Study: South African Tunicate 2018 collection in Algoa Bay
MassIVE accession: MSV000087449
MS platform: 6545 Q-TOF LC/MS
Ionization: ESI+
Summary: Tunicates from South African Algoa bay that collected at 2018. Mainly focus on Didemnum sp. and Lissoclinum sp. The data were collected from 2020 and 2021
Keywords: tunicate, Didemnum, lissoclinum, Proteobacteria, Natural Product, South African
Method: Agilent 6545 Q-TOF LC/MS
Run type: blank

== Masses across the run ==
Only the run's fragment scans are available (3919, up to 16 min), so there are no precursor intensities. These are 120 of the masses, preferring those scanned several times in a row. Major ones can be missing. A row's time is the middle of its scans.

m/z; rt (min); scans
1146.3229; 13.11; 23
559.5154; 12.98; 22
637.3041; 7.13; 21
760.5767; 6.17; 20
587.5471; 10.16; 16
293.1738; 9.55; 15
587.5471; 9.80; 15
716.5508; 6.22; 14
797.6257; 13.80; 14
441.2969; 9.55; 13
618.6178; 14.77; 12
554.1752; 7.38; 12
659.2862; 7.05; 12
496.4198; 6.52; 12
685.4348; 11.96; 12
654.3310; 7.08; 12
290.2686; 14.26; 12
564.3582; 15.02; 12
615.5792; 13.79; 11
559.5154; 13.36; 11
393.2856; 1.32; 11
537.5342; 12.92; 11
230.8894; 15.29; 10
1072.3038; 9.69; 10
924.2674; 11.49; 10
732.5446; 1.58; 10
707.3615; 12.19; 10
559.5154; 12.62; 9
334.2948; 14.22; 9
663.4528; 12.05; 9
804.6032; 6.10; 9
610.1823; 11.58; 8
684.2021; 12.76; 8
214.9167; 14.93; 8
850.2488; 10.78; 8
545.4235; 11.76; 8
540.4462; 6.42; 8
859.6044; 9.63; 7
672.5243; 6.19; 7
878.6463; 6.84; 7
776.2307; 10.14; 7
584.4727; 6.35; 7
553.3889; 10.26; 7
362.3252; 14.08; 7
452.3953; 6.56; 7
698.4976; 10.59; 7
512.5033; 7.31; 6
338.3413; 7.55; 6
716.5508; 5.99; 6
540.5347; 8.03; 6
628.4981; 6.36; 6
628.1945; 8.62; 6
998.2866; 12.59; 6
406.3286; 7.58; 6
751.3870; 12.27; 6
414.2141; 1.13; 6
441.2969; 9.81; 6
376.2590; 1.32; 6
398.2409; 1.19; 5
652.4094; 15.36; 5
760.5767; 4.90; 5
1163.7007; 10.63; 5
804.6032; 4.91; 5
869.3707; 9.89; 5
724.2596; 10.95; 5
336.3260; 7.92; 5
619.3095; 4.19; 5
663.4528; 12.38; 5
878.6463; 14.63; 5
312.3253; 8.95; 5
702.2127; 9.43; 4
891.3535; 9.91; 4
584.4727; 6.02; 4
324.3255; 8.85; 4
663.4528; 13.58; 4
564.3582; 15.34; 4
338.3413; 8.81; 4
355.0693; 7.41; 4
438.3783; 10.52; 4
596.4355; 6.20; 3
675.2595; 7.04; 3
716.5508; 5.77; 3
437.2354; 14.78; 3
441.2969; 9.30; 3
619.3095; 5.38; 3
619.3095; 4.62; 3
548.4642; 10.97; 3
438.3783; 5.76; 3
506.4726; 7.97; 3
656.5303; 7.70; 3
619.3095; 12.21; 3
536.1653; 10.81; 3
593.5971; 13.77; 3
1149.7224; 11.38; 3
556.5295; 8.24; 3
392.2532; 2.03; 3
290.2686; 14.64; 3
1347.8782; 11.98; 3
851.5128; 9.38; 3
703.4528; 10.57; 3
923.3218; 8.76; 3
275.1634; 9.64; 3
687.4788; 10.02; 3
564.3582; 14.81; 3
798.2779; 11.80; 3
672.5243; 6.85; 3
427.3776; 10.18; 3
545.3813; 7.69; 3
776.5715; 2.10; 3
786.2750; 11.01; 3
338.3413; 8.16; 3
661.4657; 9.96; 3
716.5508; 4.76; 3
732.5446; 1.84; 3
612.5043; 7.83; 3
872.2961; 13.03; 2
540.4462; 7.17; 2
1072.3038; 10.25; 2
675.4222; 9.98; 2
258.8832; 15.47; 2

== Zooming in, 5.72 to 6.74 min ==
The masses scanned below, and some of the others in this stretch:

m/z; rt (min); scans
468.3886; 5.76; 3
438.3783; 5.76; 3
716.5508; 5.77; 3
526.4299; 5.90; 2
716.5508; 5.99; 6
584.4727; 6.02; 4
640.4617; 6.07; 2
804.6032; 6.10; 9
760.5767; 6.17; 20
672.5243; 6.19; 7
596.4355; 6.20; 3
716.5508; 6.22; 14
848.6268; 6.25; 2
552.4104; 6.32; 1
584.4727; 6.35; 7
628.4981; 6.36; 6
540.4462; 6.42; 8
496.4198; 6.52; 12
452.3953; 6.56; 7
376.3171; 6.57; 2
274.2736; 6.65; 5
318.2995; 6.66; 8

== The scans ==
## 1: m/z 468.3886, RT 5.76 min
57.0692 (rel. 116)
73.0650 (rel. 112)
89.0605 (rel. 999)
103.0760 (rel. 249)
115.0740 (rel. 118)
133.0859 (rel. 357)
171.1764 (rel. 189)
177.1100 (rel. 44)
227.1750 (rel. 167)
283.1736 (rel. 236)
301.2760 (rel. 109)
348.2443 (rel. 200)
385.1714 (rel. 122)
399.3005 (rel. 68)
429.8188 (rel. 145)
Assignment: Ion C24H54NO7+, likely [M+NH4]+ of C24H50O7; structure open. Likely class: Organooxygen compounds. This scan alone may not settle the call.
Possible structures for C24H50O7 [M+NH4]+ (probability):
- Hexaethylene glycol monododecyl ether, CCCCCCCCCCCCOCCOCCOCCOCCOCCOCCO, p=0.44
- something else, p=0.56
Peak formulas, by exact mass:
- 57.0692 = C4H9+
- 73.0650 = C4H9O+
- 103.0760 = C5H11O2+
- 283.1736 = C12H27O7+ (C12H27N lost)

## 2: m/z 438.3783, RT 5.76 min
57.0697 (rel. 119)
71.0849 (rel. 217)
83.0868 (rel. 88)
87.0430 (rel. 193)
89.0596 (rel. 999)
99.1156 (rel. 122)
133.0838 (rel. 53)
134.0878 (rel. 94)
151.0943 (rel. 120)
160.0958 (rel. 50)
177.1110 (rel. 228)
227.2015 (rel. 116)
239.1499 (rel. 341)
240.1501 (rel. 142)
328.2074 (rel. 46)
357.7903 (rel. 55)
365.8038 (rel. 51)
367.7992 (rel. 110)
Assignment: Best ion formula, uncertain: C23H52NO6+.
Possible structures for C23H48O6 [M+NH4]+ (probability):
- 2-[2-[2-[2-(2-tridecoxyethoxy)ethoxy]ethoxy]ethoxy]ethanol, CCCCCCCCCCCCCOCCOCCOCCOCCOCCO, p=0.46
- something else, p=0.54
Peak formulas, by exact mass:
- 57.0697 = C4H9+
- 71.0849 = C5H11+
- 160.0958 = C7H14NO3+
- 227.2015 = C14H27O2+
- 239.1499 = C10H23O6+ (C13H29N lost)

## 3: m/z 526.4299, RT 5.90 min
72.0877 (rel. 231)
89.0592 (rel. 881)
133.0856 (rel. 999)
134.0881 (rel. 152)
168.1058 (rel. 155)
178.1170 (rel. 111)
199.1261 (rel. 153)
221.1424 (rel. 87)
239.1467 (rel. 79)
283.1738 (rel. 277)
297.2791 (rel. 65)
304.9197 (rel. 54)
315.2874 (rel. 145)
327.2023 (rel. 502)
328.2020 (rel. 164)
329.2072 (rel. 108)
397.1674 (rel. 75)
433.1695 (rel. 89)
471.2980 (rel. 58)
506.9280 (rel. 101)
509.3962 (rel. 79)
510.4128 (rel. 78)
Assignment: Best ion formula, uncertain: C27H60NO8+.
Peak formulas, by exact mass:
- 283.1738 = C12H27O7+
- 327.2023 = C14H31O8+ (C13H29N lost)

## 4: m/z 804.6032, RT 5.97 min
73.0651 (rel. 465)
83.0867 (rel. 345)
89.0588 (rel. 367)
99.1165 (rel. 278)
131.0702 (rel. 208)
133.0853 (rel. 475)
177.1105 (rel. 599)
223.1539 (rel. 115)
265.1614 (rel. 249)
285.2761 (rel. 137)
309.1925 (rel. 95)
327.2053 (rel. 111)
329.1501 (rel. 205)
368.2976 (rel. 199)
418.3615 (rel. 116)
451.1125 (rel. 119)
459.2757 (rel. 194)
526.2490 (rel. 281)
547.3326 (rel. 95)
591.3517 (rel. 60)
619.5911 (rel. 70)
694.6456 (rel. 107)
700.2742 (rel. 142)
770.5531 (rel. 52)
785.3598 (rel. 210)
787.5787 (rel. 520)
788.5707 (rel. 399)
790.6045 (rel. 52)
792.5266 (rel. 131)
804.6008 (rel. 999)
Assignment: Ion formula C40H86NO14+; adduct and structure open. Likely class: Organooxygen compounds. This scan alone may not settle the call.
Peak formulas, by exact mass:
- 73.0651 = C4H9O+
- 89.0588 = C4H9O2+
- 99.1165 = C7H15+
- 131.0702 = C6H11O3+
- 133.0853 = C6H13O3+
- 223.1539 = C10H23O5+
- 309.1925 = C17H27NO4+•
- 327.2053 = C17H29NO5+•
- 418.3615 = C31H46+•
- 547.3326 = C24H51O13+
- 787.5787 = C40H83O14+ (NH3 lost)
- 788.5707 = C39H82NO14+ (CH4 lost)
- 804.6008 = precursor

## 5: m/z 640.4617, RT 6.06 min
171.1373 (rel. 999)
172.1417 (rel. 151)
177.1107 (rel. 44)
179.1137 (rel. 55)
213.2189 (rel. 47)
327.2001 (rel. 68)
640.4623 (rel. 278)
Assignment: Ion C32H66NO11+, likely [M+NH4]+ of C32H62O11; structure open. This scan alone may not settle the call.
Possible structures for C32H62O11 [M+NH4]+ (probability):
- CCCCC(CC)C(=O)OCCOCCOCCOCCOCCOCCOCCOCCOC(=O)C(CC)CCCC, p=0.43
- CCCCCCCC(=O)OCCOCCOCCOCCOCCOCCOCCOCCOC(=O)C(CC)CCCC, p=0.05
- something else, p=0.52
Peak formulas, by exact mass:
- 171.1373 = C10H19O2+
- 327.2001 = C14H31O8+
- 640.4623 = precursor

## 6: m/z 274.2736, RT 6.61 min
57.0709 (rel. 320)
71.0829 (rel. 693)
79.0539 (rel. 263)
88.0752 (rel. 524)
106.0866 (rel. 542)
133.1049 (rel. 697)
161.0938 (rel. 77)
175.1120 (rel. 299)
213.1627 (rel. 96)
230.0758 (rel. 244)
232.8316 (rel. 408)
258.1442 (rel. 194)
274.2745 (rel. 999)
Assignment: Ion formula C16H36NO2+; adduct and structure open.

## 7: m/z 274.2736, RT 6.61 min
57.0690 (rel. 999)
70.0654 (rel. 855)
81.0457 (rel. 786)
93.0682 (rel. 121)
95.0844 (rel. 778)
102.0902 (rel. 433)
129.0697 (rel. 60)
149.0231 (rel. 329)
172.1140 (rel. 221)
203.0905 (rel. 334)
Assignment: Ion C16H36NO2+, likely [M+H]+ of C16H35NO2; structure open.

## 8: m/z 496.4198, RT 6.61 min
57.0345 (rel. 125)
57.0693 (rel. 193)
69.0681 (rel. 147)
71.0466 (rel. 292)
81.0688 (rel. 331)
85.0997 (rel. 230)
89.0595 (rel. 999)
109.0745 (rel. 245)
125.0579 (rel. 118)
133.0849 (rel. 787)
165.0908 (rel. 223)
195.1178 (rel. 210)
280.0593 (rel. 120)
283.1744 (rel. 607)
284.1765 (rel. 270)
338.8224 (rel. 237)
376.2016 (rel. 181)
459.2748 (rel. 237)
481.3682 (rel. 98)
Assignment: Ion C26H58NO7+, likely [M+NH4]+ of C26H54O7; structure open. This scan alone may not settle the call.
Possible structures for C26H54O7 [M+NH4]+ (probability):
- 3,6,9,12,15,18-Hexaoxadotriacontan-1-ol, CCCCCCCCCCCCCCOCCOCCOCCOCCOCCOCCO, p=0.34
- something else, p=0.66
Peak formulas, by exact mass:
- 57.0693 = C4H9+
- 81.0688 = C6H9+
- 165.0908 = C10H13O2+
- 283.1744 = C12H27O7+

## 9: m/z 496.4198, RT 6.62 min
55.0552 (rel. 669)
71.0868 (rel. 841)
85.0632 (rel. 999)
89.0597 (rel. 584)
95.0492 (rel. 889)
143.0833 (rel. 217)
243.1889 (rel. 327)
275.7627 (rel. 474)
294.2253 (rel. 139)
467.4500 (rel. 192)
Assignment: Best ion formula, uncertain: C26H58NO7+. This scan alone may not settle the call.

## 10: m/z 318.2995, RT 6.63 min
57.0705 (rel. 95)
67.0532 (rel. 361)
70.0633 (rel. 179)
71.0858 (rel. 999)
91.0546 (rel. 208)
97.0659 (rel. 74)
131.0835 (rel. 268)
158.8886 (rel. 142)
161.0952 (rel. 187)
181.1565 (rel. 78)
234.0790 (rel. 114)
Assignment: Best ion formula, uncertain: C18H40NO3+.

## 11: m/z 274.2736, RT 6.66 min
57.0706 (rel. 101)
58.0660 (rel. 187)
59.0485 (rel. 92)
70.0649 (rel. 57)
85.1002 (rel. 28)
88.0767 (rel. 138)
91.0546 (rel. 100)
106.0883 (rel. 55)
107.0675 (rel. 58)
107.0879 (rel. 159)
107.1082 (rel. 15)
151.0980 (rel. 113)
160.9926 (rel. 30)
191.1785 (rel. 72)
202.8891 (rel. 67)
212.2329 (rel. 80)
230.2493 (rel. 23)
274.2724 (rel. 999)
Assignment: Ion C16H36NO2+, likely [M+H]+ of C16H35NO2; structure open.

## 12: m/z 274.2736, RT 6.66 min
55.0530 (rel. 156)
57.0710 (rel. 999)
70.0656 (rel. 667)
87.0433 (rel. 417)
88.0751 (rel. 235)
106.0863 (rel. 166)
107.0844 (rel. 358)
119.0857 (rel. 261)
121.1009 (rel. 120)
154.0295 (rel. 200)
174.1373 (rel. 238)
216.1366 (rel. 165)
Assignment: Ion formula C16H36NO2+; adduct and structure open.

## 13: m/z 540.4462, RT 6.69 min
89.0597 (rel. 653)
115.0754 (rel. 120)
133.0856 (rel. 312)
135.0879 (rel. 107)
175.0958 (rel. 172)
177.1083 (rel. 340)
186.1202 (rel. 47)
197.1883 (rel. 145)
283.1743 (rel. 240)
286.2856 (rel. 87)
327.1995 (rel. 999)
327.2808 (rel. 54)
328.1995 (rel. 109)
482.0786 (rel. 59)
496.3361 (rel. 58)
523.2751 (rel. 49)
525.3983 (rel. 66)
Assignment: Ion C28H62NO8+, likely [M+NH4]+ of C28H58O8; structure open.
Possible structures for C28H58O8 [M+NH4]+ (probability):
- CCCCCCCCCCCCCCOCCOCCOCCOCCOCCOCCOCCO, p=0.36
- CCCCCCCCCCCCC(C)OCCOCCOCCOCCOCCOCCOCCO (in silico), p=0.05
- something else, p=0.59
Peak formulas, by exact mass:
- 115.0754 = C6H11O2+
- 175.0958 = C8H15O4+
- 283.1743 = C12H27O7+
- 327.1995 = C14H31O8+

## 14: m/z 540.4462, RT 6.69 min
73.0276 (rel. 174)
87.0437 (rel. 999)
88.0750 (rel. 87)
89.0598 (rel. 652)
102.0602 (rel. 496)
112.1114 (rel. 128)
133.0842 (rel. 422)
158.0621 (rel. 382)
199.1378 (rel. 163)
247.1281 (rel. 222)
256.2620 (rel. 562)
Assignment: Best ion formula, uncertain: C28H62NO8+. Likely class: Organooxygen compounds. This scan alone may not settle the call.
Peak formulas, by exact mass:
- 73.0276 = C3H5O2+
- 87.0437 = C4H7O2+
- 256.2620 = C16H34NO+

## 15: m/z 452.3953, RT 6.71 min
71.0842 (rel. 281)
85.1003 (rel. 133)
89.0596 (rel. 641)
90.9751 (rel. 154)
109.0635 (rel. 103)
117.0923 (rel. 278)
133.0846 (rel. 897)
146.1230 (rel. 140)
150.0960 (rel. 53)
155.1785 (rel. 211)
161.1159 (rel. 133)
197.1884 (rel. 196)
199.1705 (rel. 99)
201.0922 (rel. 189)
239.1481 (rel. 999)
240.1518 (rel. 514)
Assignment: Ion C24H54NO6+, likely [M+NH4]+ of C24H50O6; structure open.

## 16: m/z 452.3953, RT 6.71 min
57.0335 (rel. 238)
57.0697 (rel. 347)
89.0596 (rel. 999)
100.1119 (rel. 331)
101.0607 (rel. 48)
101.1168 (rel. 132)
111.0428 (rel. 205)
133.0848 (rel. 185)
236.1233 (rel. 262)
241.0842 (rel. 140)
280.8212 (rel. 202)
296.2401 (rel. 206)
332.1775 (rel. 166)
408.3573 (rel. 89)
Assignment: Best ion formula, uncertain: C24H54NO6+. This scan alone may not settle the call.
Peak formulas, by exact mass:
- 57.0335 = C3H5O+
- 57.0697 = C4H9+

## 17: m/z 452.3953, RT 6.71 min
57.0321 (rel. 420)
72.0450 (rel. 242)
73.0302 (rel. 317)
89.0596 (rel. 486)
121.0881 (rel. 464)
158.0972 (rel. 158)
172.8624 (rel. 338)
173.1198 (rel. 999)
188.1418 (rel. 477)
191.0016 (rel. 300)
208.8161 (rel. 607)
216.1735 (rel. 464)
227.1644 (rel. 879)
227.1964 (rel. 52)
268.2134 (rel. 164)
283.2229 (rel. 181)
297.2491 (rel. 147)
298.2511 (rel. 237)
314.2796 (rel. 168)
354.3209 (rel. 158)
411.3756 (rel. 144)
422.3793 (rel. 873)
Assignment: Best ion formula, uncertain: C24H54NO6+. This scan alone may not settle the call.

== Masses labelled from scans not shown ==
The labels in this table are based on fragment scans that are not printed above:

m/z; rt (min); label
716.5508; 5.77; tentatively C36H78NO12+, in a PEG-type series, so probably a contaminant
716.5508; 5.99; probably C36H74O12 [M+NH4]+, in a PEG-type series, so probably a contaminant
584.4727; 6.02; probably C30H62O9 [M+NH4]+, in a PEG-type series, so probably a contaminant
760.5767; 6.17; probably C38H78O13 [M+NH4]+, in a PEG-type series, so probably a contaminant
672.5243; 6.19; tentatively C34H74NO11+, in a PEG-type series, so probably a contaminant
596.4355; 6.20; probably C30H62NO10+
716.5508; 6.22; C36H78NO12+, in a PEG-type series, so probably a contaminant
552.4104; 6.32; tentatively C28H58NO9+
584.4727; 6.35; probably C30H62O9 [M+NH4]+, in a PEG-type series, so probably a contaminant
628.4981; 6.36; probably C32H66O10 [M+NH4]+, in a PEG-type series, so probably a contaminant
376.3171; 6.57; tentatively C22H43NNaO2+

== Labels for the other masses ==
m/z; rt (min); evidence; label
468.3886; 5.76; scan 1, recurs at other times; probably C24H50O7 [M+NH4]+ (perhaps background, or a peak's tail)
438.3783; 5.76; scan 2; tentatively C23H52NO6+
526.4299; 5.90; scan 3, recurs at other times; tentatively C27H60NO8+ (perhaps background, or a peak's tail)
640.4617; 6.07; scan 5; probably C32H62O11 [M+NH4]+
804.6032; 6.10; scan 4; probably C40H86NO14+, in a PEG-type series, so probably a contaminant
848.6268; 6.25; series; probably an ethoxylated polymer, one of a series with steps of C2H4O
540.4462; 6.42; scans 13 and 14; probably C28H58O8 [M+NH4]+, in a PEG-type series, so probably a contaminant
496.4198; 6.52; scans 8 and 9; probably C26H54O7 [M+NH4]+, in a PEG-type series, so probably a contaminant
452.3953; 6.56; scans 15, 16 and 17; probably C24H50O6 [M+NH4]+, in a PEG-type series, so probably a contaminant
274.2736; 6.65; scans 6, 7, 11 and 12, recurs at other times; probably C16H35NO2 [M+H]+ (perhaps background, or a peak's tail)
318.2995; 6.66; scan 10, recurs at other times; tentatively C18H40NO3+ (perhaps background, or a peak's tail)